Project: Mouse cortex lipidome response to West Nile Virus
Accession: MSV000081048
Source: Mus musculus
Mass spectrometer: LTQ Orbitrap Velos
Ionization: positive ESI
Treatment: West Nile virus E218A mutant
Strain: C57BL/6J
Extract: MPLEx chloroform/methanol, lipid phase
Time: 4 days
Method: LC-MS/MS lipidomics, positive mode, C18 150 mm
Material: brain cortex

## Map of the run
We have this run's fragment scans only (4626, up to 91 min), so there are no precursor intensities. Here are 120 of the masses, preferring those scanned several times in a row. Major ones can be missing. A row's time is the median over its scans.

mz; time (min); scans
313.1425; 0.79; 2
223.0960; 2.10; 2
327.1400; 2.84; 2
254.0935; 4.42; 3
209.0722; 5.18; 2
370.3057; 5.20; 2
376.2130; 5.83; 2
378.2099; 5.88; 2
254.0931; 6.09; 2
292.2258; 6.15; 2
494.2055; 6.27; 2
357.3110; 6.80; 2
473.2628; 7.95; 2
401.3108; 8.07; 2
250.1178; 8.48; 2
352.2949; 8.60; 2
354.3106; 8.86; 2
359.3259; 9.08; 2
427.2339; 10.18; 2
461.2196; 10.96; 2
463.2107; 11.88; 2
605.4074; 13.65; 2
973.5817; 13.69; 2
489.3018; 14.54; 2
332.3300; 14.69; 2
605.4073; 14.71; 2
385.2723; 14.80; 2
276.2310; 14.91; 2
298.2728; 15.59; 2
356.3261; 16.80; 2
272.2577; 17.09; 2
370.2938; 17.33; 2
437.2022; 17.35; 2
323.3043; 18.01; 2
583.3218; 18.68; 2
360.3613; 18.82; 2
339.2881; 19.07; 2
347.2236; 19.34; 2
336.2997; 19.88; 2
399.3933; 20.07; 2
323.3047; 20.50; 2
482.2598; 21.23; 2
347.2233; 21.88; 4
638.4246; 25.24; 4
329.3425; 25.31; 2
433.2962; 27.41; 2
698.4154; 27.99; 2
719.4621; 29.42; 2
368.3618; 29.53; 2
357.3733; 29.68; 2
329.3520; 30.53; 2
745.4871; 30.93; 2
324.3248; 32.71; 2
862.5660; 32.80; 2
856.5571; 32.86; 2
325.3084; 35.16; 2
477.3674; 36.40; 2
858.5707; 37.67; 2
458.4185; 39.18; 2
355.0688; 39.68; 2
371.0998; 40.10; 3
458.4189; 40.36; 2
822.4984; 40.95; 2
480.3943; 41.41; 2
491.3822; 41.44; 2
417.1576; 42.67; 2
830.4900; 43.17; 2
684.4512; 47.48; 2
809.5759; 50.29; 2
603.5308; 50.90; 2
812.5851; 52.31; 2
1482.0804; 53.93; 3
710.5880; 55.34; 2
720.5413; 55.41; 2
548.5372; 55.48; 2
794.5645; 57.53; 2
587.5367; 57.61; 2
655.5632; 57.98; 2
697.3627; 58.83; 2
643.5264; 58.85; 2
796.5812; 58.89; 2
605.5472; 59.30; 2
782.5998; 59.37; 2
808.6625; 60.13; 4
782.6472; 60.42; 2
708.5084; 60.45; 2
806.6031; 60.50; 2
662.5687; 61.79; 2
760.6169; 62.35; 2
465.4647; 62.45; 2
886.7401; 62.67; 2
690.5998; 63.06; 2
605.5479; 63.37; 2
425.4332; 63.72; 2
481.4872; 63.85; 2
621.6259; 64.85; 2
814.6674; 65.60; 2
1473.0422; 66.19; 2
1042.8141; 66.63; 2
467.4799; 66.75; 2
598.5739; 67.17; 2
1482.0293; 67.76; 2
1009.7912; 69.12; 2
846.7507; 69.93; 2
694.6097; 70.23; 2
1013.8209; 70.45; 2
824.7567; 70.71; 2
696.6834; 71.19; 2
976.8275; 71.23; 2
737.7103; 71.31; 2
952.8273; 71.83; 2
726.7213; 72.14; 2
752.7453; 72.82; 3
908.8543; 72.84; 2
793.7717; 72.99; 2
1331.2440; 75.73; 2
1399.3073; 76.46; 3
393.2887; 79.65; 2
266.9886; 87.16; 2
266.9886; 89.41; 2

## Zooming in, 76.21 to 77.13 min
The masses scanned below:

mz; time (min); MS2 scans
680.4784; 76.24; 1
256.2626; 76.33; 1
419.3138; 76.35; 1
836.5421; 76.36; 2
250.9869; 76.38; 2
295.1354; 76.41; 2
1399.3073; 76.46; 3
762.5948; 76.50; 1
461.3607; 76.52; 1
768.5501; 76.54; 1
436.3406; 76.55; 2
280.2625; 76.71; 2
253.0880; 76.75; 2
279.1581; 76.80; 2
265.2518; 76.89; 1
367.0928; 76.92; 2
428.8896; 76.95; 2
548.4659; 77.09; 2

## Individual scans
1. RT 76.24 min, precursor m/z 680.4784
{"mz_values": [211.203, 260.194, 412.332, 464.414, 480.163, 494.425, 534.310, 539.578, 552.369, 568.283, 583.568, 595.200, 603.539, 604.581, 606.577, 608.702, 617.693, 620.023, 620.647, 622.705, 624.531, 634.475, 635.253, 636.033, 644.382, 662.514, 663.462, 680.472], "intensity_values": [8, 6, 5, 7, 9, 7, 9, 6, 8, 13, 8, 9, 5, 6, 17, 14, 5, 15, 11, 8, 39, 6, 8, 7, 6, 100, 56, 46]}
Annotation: Tentative composition C42H67NO4P+. Another ion of the same compound would help confirm this. Much of the strong signal is not assigned to this ion.

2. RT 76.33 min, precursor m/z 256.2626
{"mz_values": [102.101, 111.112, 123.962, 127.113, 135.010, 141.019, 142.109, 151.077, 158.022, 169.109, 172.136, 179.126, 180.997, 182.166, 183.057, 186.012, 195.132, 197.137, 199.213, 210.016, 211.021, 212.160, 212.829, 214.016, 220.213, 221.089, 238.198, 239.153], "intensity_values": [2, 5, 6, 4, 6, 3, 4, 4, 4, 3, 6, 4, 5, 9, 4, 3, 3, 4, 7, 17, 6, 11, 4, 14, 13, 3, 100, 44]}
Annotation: Tentative composition C16H34NO+. This scan alone may not settle the call.

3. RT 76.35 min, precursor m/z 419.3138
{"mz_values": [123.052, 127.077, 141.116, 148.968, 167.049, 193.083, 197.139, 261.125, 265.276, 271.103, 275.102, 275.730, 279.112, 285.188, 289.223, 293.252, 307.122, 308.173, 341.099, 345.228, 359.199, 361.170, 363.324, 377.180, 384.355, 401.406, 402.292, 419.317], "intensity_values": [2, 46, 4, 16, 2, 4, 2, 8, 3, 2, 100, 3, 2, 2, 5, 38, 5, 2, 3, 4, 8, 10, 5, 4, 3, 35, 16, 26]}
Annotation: Tentative composition C26H43O4+. This scan alone may not settle the call. Much of the strong signal is not assigned to this ion.

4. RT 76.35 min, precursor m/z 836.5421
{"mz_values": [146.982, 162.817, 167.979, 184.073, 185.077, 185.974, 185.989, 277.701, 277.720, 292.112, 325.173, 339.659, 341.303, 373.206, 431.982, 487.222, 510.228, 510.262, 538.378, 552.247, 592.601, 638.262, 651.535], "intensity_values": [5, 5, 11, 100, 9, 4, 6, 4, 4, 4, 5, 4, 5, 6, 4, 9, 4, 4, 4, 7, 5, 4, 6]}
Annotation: Tentative composition C46H79NO10P+. Class: Glycerophospholipids. This scan alone may not settle the call.

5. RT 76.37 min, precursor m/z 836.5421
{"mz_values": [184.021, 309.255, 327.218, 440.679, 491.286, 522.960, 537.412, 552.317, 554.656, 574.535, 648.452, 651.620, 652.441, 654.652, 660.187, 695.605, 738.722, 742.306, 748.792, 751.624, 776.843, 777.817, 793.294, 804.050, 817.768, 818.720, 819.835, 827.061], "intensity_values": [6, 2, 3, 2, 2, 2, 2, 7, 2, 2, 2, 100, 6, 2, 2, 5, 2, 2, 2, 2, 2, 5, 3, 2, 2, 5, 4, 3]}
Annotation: Tentative composition C46H79NO10P+. This scan alone may not settle the call.

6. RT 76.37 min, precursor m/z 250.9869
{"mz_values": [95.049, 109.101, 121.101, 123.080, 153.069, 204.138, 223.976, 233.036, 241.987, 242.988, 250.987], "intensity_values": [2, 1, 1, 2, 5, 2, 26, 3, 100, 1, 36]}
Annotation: Likely inorganic or metal-containing ion.

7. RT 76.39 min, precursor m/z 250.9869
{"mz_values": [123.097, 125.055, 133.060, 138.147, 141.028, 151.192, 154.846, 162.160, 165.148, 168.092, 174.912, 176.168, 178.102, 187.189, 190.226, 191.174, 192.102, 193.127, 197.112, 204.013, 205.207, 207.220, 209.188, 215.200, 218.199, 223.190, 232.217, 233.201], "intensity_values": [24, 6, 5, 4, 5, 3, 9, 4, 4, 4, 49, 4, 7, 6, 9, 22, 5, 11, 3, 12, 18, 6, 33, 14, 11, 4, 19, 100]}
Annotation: Likely inorganic or metal-containing ion. This scan alone may not settle the call.

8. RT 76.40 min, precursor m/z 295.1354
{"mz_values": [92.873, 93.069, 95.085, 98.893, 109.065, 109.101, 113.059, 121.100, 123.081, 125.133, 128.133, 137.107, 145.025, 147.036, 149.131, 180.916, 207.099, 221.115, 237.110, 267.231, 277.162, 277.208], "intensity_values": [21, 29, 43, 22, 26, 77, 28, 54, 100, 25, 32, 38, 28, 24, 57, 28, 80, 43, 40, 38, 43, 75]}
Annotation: Small ions: 137.107 C8H13N2+, 123.081 C8H11O+, 121.100 C9H13+, 109.101 C8H13+, 95.085 C7H11+.

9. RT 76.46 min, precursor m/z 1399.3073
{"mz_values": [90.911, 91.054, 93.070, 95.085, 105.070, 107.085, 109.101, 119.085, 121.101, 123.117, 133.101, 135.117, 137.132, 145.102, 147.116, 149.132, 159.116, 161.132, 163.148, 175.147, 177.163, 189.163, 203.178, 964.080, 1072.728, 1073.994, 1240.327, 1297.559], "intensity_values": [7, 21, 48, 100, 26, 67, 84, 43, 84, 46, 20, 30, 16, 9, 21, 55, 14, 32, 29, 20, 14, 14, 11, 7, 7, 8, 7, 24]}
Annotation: Small ions: 149.132 C11H17+, 121.101 C9H13+, 109.101 C8H13+, 107.085 C8H11+, 95.085 C7H11+.

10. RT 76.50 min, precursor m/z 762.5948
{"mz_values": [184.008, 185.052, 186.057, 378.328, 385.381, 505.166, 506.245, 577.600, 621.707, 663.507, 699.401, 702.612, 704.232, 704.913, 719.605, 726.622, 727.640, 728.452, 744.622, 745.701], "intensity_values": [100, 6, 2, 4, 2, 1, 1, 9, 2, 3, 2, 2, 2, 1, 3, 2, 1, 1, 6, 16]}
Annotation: Tentative composition C42H85NO8P+. This scan alone may not settle the call.

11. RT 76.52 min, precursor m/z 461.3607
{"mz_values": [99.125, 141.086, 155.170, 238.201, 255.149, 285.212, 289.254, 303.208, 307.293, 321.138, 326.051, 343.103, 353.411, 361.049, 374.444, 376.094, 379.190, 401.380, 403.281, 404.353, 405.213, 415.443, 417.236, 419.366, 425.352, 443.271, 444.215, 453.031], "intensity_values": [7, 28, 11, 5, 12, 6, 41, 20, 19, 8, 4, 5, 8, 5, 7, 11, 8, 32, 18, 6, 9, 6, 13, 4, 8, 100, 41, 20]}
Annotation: The ion is C29H49O4+. This scan alone may not settle the call.

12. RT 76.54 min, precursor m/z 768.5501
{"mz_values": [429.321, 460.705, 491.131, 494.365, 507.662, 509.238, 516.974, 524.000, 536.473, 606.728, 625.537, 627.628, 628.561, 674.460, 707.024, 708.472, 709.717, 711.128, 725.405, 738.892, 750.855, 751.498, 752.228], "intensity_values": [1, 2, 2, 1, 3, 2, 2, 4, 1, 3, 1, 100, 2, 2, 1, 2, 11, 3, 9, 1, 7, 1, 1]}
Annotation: Tentative composition C43H79NO8P+. Much of the strong signal is not assigned to this ion.

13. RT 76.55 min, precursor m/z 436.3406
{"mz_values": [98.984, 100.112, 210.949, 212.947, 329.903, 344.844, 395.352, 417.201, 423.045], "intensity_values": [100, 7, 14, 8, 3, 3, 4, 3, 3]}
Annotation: Tentative composition C26H46NO4+. This scan alone may not settle the call. Much of the strong signal is not assigned to this ion.

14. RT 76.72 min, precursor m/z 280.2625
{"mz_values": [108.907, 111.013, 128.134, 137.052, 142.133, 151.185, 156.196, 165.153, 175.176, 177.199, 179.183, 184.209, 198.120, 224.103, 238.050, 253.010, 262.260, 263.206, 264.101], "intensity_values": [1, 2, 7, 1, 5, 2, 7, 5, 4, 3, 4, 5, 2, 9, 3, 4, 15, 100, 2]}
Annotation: The ion is C18H34NO+. This scan alone may not settle the call. Much of the strong signal is not assigned to this ion.

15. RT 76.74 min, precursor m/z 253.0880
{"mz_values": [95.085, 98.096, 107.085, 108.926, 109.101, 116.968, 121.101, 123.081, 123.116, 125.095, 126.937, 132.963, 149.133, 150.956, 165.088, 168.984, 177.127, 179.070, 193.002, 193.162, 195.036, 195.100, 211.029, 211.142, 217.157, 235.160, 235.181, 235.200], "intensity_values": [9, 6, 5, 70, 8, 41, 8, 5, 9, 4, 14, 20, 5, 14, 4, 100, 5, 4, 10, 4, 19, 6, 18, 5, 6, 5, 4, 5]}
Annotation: Small ions: 123.116 C9H15+, 123.081 C8H11O+, 121.101 C9H13+, 109.101 C8H13+, 95.085 C7H11+.

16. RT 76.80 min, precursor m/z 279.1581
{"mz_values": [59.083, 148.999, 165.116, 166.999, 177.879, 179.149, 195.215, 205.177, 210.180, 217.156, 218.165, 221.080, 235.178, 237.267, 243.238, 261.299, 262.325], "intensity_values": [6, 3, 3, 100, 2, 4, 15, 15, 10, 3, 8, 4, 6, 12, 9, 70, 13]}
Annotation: The ion is C16H23O4+. This scan alone may not settle the call. Much of the strong signal is not assigned to this ion.

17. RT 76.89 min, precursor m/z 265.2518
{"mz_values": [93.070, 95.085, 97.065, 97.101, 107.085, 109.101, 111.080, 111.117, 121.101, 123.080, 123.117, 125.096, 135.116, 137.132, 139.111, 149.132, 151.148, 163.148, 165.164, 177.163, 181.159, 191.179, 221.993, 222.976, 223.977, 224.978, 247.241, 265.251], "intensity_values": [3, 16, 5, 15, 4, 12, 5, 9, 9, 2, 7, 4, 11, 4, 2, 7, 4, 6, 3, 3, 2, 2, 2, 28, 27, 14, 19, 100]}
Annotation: Neutral losses: H2O to 247.241. The ion is C18H33O+. Class: Fatty Acyls.

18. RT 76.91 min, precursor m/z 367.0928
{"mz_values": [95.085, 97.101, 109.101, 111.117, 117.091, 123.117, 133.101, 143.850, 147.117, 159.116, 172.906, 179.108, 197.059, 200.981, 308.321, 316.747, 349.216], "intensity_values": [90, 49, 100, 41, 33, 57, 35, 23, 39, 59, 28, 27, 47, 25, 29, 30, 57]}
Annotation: Small ions: 159.116 C12H15+, 123.117 C9H15+, 109.101 C8H13+, 97.101 C7H13+, 95.085 C7H11+. Tentative formulas, best first: C22H16NaO4+, score 0.10; C18H20ClO6+, score 0.10.

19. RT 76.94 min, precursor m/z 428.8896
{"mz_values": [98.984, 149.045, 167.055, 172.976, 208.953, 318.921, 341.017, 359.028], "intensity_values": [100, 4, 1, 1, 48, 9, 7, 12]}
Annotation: The ion is C9H16Cl6O4P+.

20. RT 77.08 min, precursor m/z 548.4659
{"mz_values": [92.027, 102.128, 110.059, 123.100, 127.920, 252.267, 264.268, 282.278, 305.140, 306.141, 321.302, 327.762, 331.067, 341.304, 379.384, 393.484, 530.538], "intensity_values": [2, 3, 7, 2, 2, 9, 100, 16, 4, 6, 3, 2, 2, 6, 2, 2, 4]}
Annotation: Tentative formulas, best first: C34H62NO4+, score 0.80.

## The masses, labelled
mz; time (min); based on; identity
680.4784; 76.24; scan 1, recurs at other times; tentatively C42H67NO4P+ (the spectrum may be mixed) (perhaps background, or a peak's tail)
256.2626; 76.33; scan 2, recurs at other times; tentatively C16H34NO+ (perhaps background, or a peak's tail)
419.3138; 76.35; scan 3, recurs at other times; tentatively C26H43O4+ (the spectrum may be mixed) (perhaps background, or a peak's tail)
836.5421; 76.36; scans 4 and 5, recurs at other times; tentatively C46H79NO10P+ (perhaps background, or a peak's tail)
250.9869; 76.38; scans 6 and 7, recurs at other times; probably an inorganic or metal-containing ion (perhaps background, or a peak's tail)
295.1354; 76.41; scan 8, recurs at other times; not assigned (perhaps background, or a peak's tail)
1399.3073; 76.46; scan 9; not assigned
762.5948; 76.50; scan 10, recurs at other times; tentatively C42H85NO8P+ (perhaps background, or a peak's tail)
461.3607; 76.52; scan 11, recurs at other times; probably C29H49O4+ (perhaps background, or a peak's tail)
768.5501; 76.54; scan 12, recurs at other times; tentatively C43H79NO8P+ (the spectrum may be mixed) (perhaps background, or a peak's tail)
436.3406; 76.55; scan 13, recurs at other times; tentatively C26H46NO4+ (the spectrum may be mixed) (perhaps background, or a peak's tail)
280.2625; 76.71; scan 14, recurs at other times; probably C18H34NO+ (the spectrum may be mixed) (perhaps background, or a peak's tail)
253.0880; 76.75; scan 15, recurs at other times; not assigned (perhaps background, or a peak's tail)
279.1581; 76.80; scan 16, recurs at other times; probably C16H23O4+ (the spectrum may be mixed) (perhaps background, or a peak's tail)
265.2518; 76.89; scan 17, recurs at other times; C18H33O+ (perhaps background, or a peak's tail)
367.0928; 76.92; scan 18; not assigned
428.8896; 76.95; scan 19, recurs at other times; probably C9H16Cl6O4P+ (perhaps background, or a peak's tail)
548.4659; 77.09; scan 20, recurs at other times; not assigned (perhaps background, or a peak's tail)